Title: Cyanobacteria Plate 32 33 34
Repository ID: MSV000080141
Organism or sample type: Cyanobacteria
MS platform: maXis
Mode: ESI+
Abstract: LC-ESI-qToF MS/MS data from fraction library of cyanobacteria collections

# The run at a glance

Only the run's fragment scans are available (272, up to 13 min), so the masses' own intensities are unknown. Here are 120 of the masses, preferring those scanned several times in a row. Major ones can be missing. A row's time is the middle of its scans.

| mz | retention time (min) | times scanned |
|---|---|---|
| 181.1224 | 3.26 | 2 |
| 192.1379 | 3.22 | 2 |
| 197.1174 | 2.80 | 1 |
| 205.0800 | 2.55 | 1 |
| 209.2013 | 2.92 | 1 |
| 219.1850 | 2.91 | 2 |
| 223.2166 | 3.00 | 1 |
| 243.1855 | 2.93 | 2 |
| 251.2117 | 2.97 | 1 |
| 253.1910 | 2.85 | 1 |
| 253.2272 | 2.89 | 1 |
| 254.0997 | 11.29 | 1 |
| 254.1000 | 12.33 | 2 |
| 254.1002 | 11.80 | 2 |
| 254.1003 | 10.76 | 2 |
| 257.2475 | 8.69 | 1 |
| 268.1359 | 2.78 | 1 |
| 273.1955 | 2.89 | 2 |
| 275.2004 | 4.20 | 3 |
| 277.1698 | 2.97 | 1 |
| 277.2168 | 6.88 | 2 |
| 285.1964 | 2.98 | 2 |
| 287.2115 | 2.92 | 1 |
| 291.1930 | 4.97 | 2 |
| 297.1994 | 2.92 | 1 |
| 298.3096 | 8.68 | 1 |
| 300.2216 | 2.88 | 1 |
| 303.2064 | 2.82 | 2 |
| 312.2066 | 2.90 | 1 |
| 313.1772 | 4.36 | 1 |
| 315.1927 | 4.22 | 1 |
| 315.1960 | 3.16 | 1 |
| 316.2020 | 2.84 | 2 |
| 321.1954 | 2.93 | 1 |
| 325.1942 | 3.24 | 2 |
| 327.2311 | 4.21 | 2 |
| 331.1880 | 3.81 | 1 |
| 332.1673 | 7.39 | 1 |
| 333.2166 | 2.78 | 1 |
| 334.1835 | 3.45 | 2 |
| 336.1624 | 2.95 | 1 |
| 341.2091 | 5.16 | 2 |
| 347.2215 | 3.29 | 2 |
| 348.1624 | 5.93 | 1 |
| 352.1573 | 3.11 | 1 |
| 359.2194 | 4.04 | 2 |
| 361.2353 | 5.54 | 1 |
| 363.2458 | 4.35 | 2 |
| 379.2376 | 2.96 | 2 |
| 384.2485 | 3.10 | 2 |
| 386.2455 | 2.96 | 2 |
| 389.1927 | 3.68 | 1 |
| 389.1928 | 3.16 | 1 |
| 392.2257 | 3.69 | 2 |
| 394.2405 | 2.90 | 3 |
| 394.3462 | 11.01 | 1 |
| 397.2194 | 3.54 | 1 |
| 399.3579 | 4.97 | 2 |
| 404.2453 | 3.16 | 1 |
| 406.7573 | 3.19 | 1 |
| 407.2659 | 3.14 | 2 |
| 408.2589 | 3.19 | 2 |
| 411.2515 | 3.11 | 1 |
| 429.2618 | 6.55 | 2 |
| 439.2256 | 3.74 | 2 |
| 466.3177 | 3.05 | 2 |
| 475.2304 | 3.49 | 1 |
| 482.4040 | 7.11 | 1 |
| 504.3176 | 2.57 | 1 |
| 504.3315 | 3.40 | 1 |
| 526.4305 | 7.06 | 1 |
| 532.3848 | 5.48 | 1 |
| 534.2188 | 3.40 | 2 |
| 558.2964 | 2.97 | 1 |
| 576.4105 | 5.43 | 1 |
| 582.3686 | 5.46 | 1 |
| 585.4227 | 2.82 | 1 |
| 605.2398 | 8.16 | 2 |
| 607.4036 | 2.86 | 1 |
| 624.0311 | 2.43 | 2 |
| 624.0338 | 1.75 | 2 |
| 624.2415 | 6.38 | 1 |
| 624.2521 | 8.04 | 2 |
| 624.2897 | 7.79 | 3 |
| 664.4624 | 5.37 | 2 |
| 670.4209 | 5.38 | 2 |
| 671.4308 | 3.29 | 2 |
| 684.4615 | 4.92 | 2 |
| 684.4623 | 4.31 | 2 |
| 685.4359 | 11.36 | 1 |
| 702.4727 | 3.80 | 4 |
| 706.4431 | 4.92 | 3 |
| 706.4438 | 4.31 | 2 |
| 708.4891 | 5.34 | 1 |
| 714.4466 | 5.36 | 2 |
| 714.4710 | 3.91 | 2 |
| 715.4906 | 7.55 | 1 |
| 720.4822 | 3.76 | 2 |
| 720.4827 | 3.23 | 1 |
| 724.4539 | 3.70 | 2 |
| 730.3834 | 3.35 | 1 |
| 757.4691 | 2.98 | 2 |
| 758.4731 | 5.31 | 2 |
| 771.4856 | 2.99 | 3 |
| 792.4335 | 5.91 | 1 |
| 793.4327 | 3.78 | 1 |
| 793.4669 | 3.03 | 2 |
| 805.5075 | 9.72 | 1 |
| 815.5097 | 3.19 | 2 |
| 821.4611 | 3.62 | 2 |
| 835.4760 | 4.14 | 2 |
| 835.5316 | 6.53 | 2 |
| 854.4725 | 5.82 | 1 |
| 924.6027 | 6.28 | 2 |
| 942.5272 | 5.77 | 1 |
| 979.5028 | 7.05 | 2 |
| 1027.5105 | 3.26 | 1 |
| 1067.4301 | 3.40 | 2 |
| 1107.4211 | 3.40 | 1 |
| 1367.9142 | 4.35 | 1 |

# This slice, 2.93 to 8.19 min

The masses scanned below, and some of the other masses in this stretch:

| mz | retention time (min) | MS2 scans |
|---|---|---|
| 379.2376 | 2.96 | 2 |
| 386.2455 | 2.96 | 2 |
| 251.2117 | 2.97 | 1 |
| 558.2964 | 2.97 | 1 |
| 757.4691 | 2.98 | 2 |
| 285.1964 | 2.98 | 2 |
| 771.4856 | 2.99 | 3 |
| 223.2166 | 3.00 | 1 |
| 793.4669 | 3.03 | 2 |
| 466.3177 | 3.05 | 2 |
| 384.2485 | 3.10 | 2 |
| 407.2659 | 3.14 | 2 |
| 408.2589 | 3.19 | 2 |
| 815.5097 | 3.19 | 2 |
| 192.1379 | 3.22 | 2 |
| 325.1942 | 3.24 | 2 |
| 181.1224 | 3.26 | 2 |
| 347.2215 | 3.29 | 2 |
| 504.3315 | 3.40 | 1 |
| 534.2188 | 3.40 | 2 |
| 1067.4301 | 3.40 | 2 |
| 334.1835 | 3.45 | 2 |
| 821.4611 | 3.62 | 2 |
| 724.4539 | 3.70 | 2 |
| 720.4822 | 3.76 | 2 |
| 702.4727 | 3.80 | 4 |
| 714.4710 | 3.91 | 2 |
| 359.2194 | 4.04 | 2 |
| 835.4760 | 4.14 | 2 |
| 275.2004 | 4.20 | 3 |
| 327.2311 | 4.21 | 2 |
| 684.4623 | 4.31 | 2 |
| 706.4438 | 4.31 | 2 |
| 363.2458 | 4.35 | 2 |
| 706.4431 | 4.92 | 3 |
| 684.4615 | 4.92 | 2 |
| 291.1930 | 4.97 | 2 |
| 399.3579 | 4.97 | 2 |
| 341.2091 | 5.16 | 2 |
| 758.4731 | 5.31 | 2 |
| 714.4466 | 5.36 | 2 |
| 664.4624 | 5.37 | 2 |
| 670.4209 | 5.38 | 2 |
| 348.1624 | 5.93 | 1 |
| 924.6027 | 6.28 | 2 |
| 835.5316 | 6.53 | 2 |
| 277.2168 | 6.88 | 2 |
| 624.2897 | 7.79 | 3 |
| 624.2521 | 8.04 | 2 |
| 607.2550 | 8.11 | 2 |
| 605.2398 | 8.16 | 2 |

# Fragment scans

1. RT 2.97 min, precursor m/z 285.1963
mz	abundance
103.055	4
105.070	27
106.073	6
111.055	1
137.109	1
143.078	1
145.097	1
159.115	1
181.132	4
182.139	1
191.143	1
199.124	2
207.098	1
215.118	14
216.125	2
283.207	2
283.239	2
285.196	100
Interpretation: C18H25N2O+; most likely C18H24N2O as [M+H]+. No structure assigned. (p = 0.72).
Annotated peaks:
  m/z 285.196 C18H25N2O+ precursor
  m/z 215.118 C13H15N2O+ (loss of C5H10)
  m/z 199.124 C13H15N2+ (loss of C5H10O)
  m/z 191.143 C13H19O+ (loss of C5H6N2)
  m/z 181.132 C10H17N2O+ (loss of C8H8)
  m/z 111.055 C5H7N2O+ (loss of C13H18)
  m/z 105.070 C8H9+ (loss of C10H16N2O)
  m/z 103.055 C8H7+ (loss of C10H18N2O)

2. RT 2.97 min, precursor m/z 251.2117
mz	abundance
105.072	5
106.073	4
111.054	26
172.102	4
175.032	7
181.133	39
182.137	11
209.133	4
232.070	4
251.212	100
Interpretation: Candidate ion formulas, none certain: C15H27N2O+ 0.39.

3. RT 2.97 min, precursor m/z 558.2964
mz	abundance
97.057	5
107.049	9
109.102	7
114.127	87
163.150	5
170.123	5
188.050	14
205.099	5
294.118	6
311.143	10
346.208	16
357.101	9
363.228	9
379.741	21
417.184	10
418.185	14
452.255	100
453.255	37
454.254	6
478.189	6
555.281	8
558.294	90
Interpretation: Fragments with one fitting formula: 114.127 C7H16N+, 109.102 C8H13+.

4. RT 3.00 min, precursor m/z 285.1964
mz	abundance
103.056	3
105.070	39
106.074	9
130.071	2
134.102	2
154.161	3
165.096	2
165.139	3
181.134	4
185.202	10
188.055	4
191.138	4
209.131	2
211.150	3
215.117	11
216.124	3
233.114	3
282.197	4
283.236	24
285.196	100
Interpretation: Fragments with one fitting formula: 165.139 C10H17N2+, 105.070 C8H9+.

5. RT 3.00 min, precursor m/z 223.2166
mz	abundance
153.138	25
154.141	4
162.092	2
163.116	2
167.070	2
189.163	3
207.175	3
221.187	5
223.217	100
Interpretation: C14H27N2+; most likely C14H26N2 as [M+H]+. No structure assigned. (p = 0.90). Class: Azoles. This scan alone may not settle the call.
Annotated peaks:
  m/z 223.217 C14H27N2+ precursor
  m/z 153.138 C9H17N2+ (loss of C5H10)

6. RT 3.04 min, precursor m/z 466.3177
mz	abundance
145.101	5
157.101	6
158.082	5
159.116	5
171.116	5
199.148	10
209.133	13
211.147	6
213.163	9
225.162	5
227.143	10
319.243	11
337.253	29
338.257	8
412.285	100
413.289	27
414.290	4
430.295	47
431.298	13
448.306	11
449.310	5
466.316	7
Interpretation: glycocholic acid, C26H43NO6, [M+H]+, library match (level 2). SMILES CC(CCC(=O)NCC(=O)O)C1CCC2C3C(O)CC4CC(O)CCC4(C)C3CC(O)C12C. (Lipids and lipid-like molecules / Steroids and steroid derivatives).
Annotated peaks:
  m/z 466.316 C26H44NO6+ precursor
  m/z 448.306 C26H42NO5+ (loss of H2O)
  m/z 430.295 C26H40NO4+ (loss of 2 H2O)
  m/z 412.285 C26H38NO3+ (loss of 3 H2O)
  m/z 337.253 C24H33O+
  m/z 319.243 C24H31+
  m/z 227.143 C16H19O+
  m/z 225.162 C17H21+
  m/z 213.163 C16H21+
  m/z 211.147 C16H19+
  m/z 209.133 C16H17+
  m/z 199.148 C15H19+
  m/z 159.116 C12H15+
  m/z 158.082 C7H12NO3+
  m/z 157.101 C12H13+

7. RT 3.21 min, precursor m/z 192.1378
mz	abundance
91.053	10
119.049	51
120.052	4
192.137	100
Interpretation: The ion is C12H18NO+. (p = 1.00). Class: Benzene and substituted derivatives.
Annotated peaks:
  m/z 192.137 C12H18NO+ precursor
  m/z 119.049 C8H7O+ (loss of C4H11N)
  m/z 91.053 C7H7+ (loss of C5H11NO)

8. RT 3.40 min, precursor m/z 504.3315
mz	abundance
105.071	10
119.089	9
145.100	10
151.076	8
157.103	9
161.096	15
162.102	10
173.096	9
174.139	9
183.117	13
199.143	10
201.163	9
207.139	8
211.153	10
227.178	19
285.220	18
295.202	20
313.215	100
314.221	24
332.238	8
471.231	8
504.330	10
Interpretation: Tentative composition C29H46NO6+. (p = 0.60).
Annotated peaks:
  m/z 504.330 C29H46NO6+ precursor
  m/z 313.215 C21H29O2+ (loss of C8H17NO4)
  m/z 285.220 C20H29O+
  m/z 227.178 C17H23+
  m/z 207.139 C13H19O2+
  m/z 201.163 C15H21+
  m/z 183.117 C14H15+
  m/z 173.096 C12H13O+
  m/z 161.096 C11H13O+
  m/z 151.076 C9H11O2+
  m/z 145.100 C11H13+
  m/z 105.071 C8H9+

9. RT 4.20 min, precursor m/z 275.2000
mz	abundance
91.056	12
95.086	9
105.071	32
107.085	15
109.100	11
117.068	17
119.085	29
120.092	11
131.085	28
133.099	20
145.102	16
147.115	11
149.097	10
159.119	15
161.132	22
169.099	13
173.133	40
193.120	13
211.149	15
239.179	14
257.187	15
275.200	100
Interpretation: The ion is C18H27O2+. (p = 1.00).
Annotated peaks:
  m/z 275.200 C18H27O2+ precursor
  m/z 239.179 C18H23+ (loss of 2 H2O)
  m/z 211.149 C16H19+
  m/z 173.133 C13H17+ (loss of C5H10O2)
  m/z 161.132 C12H17+ (loss of C6H10O2)
  m/z 149.097 C10H13O+ (loss of C8H14O)
  m/z 145.102 C11H13+ (loss of C7H14O2)
  m/z 131.085 C10H11+ (loss of C8H16O2)
  m/z 119.085 C9H11+ (loss of C9H16O2)
  m/z 109.100 C8H13+ (loss of C10H14O2)
  m/z 107.085 C8H11+ (loss of C10H16O2)
  m/z 95.086 C7H11+ (loss of C11H16O2)

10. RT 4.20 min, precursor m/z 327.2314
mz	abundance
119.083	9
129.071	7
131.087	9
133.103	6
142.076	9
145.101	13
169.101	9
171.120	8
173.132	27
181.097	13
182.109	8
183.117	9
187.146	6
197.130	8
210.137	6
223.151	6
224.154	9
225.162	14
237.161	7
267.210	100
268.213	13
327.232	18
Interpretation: Tentative composition C22H31O2+. Another ion of the same compound would help confirm this. (p = 0.84).
Annotated peaks:
  m/z 327.232 C22H31O2+ precursor
  m/z 267.210 C20H27+ (loss of C2H4O2)
  m/z 183.117 C14H15+ (loss of C8H16O2)
  m/z 173.132 C13H17+ (loss of C9H14O2)
  m/z 169.101 C13H13+ (loss of C9H18O2)
  m/z 145.101 C11H13+ (loss of C11H18O2)

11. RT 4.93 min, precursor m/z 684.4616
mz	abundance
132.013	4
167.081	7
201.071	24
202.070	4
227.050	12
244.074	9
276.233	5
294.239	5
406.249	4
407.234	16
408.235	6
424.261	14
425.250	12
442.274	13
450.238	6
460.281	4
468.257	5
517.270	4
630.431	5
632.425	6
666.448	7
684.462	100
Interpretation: Mass differences fit H2O to 666.448, 3 H2O to 630.431.

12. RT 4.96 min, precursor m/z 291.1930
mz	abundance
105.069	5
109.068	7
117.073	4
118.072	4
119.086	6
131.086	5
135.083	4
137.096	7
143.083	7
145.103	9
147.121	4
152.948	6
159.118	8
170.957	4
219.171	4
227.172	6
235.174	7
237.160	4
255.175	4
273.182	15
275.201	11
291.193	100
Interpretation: Tentative composition C16H28NaO3+.

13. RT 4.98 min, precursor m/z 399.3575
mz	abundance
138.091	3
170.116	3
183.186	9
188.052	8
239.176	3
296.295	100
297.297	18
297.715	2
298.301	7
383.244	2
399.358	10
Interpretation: [M+H]+ of C23H46N2O3; probably pendecamaine, CCCCCCCCCCCCCCCC(=O)NCCC[N+](C)(C)CC(=O)[O-] or a near isomer. (p = 0.79). Class: Carboxylic acids and derivatives.
Annotated peaks:
  m/z 399.358 C23H47N2O3+ precursor
  m/z 296.295 C19H38NO+ (loss of C4H9NO2)
  m/z 183.186 C11H23N2+

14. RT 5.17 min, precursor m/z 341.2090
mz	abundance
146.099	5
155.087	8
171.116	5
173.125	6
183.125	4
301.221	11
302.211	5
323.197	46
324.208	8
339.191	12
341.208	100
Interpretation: [M+Na]+ of C20H30O3; best candidate, uncertain: (Ent-7alpha)-7-Hydroxy-8(14),15-pimaradien-19-oic acid, C=CC1(C)C=C2C(O)CC3C(C)(C(=O)O)CCCC3(C)C2CC1. (p = 0.57).
Annotated peaks:
  m/z 341.208 C20H30NaO3+ precursor
  m/z 324.208 C20H29NaO2+•
  m/z 323.197 C20H28NaO2+ (loss of H2O)
  m/z 171.116 C13H15+ (loss of C7H15NaO3)
Candidates for C20H30O3 [M+Na]+, with the chance of each:
  (Ent-7alpha)-7-Hydroxy-8(14),15-pimaradien-19-oic acid, C=CC1(C)C=C2C(O)CC3C(C)(C(=O)O)CCCC3(C)C2CC1: 57%
  something else: 43%

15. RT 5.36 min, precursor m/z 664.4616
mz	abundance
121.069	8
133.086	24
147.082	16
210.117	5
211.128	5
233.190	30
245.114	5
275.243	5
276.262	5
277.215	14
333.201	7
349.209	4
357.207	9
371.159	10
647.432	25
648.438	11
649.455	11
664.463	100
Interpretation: Tentative composition C34H66NO11+. (p = 0.53).
Annotated peaks:
  m/z 664.463 C34H66NO11+ precursor
  m/z 647.432 C34H63O11+ (loss of NH3)
  m/z 357.207 C22H29O4+
  m/z 277.215 C18H29O2+
  m/z 233.190 C16H25O+
  m/z 133.086 C6H13O3+
Candidates for C34H62O11 [M+NH4]+, with the chance of each:
  CC(C)(C)c1ccc(OCCOCCOCCOCCOCCOCCOCCOCCOCCOCCO)c(C(C)(C)C)c1: 17%
  CCCCCCCCc1ccc(OCCOCCOCCOCCOCCOCCOCCOCCOCCOCCO)cc1: 6%
  something else: 77%

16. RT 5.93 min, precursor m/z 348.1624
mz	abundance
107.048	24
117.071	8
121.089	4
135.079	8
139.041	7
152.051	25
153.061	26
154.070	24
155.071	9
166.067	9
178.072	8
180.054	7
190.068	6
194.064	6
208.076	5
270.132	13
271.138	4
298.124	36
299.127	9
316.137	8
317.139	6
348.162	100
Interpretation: Mass differences fit CH4O to 316.137.

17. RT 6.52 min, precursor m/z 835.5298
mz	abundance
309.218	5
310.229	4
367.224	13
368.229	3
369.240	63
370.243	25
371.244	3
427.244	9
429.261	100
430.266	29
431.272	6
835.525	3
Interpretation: Tentative composition C48H76NaO10+. (p = 0.81).
Annotated peaks:
  m/z 835.525 C48H76NaO10+ precursor
  m/z 309.218 C20H30NaO+

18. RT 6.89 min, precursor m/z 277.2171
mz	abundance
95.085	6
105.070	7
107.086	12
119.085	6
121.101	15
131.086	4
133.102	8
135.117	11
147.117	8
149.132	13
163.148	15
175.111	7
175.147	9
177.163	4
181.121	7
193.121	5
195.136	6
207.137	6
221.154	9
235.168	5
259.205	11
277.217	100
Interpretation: The ion is C18H29O2+. This scan alone may not settle the call. (p = 0.98).
Annotated peaks:
  m/z 277.217 C18H29O2+ precursor
  m/z 259.205 C18H27O+ (loss of H2O)
  m/z 235.168 C15H23O2+ (loss of C3H6)
  m/z 221.154 C14H21O2+ (loss of C4H8)
  m/z 207.137 C13H19O2+ (loss of C5H10)
  m/z 181.121 C11H17O2+ (loss of C7H12)
  m/z 177.163 C13H21+ (loss of C5H8O2)
  m/z 175.147 C13H19+ (loss of C5H10O2)
  m/z 175.111 C12H15O+ (loss of C6H14O)
  m/z 163.148 C12H19+ (loss of C6H10O2)
  m/z 149.132 C11H17+ (loss of C7H12O2)
  m/z 147.117 C11H15+ (loss of C7H14O2)
  m/z 135.117 C10H15+ (loss of C8H14O2)
  m/z 133.102 C10H13+ (loss of C8H16O2)
  m/z 131.086 C10H11+ (loss of C8H18O2)
  m/z 121.101 C9H13+ (loss of C9H16O2)
  m/z 119.085 C9H11+ (loss of C9H18O2)
  m/z 107.086 C8H11+ (loss of C10H18O2)
  m/z 105.070 C8H9+ (loss of C10H20O2)
  m/z 95.085 C7H11+ (loss of C11H18O2)

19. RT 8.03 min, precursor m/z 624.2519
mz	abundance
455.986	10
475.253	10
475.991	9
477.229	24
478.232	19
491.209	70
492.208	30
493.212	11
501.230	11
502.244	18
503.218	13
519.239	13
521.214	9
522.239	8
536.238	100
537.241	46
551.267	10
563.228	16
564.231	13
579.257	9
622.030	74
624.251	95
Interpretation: Mass differences fit C2H4O2 to 564.231, C5H8O4 to 492.208.

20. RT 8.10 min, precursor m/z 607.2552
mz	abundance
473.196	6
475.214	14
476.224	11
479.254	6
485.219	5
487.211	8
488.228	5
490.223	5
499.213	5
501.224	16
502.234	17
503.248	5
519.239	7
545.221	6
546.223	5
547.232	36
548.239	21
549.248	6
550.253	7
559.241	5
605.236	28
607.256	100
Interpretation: Tentative composition C35H35N4O6+. (p = 0.60).
Annotated peaks:
  m/z 607.256 C35H35N4O6+ precursor
  m/z 550.253 C33H34N4O4+•
  m/z 549.248 C33H33N4O4+ (loss of C2H2O2)
  m/z 547.232 C33H31N4O4+ (loss of C2H4O2)
  m/z 546.223 C33H30N4O4+•
  m/z 545.221 C33H29N4O4+ (loss of C2H6O2)
  m/z 519.239 C32H31N4O3+ (loss of C3H4O3)
  m/z 503.248 C34H33NO3+•
  m/z 501.224 C31H33O6+ (loss of C4H2N4)
  m/z 490.223 C29H32NO6+ (loss of C6H3N3)
  m/z 488.228 C29H32N2O5+•
  m/z 479.254 C31H33N3O2+•
  m/z 476.224 C32H30NO3+ (loss of C3H5N3O3)
  m/z 475.214 C30H27N4O2+ (loss of C5H8O4)

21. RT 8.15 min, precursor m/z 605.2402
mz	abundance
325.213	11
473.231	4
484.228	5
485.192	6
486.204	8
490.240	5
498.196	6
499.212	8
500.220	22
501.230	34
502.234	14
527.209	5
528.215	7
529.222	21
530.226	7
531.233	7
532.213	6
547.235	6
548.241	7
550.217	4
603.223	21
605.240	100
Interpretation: C35H33N4O6+; most likely C35H32N4O6 as [M+H]+. No structure assigned. (p = 0.77). Class: Tetrapyrroles and derivatives. This scan alone may not settle the call.
Annotated peaks:
  m/z 605.240 C35H33N4O6+ precursor
  m/z 548.241 C33H32N4O4+•
  m/z 547.235 C33H31N4O4+ (loss of C2H2O2)
  m/z 532.213 C34H30NO5+ (loss of CH3N3O)
  m/z 529.222 C33H29N4O3+ (loss of C2H4O3)
  m/z 527.209 C33H27N4O3+ (loss of C2H6O3)
  m/z 498.196 C33H26N2O3+•
  m/z 490.240 C33H32NO3+ (loss of C2HN3O3)
  m/z 485.192 C28H27N3O5+•
  m/z 484.228 C34H30NO2+ (loss of CH3N3O4)

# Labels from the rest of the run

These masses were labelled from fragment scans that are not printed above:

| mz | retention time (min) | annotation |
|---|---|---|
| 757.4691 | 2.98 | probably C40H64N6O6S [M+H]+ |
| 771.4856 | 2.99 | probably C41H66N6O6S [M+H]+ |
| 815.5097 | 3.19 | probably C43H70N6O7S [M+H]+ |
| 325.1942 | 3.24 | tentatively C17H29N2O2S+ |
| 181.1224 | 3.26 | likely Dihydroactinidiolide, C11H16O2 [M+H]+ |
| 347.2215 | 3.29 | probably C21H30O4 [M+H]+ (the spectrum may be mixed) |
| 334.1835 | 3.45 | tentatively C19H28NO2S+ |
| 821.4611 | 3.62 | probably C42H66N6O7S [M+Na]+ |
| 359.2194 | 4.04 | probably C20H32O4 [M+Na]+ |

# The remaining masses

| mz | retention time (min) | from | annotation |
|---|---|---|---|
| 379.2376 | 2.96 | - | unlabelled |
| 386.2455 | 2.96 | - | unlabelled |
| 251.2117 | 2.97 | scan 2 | unlabelled |
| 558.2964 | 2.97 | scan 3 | unlabelled |
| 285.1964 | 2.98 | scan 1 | probably C18H24N2O [M+H]+ |
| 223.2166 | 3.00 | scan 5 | probably C14H26N2 [M+H]+ |
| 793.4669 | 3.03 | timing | probably [M+Na]+ of the molecule that gives 771.4856 (C41H66N6O6S) |
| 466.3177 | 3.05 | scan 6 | putatively glycocholic acid, C26H43NO6 [M+H]+ |
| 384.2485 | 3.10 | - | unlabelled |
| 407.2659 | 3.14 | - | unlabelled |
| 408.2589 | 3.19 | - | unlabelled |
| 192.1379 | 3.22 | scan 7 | C12H18NO+ |
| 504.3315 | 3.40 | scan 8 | tentatively C29H46NO6+ |
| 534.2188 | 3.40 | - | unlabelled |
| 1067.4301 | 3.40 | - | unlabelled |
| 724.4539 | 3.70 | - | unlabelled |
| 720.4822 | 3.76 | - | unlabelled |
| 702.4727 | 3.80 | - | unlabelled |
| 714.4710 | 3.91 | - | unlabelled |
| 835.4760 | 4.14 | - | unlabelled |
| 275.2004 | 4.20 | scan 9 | C18H27O2+ |
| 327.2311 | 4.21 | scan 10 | tentatively C22H31O2+ |
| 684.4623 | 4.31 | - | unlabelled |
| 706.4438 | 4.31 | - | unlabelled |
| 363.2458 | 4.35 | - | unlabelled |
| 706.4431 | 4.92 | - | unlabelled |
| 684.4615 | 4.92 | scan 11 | unlabelled |
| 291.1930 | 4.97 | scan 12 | tentatively C16H28NaO3+ |
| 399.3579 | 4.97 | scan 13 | likely pendecamaine or an isomer, C23H46N2O3 [M+H]+, usually a lab contaminant |
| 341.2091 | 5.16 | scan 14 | tentatively (Ent-7alpha)-7-Hydroxy-8(14),15-pimaradien-19-oic acid, C20H30O3 [M+Na]+ |
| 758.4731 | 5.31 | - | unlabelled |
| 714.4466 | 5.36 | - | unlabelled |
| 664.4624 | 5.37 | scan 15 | tentatively C34H66NO11+ |
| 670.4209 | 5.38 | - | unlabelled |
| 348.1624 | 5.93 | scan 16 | unlabelled |
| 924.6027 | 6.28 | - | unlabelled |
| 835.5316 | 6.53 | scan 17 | tentatively C48H76NaO10+ |
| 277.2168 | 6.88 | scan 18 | probably C18H29O2+ |
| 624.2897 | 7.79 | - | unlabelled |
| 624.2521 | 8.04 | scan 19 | unlabelled |
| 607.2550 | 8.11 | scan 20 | tentatively C35H35N4O6+ |
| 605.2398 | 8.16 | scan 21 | probably C35H32N4O6 [M+H]+ |

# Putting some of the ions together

- At 2.99 min, 2 masses probably come from one molecule, C41H66N6O6S: 771.4856 [M+H]+ and 793.4669 [M+Na]+.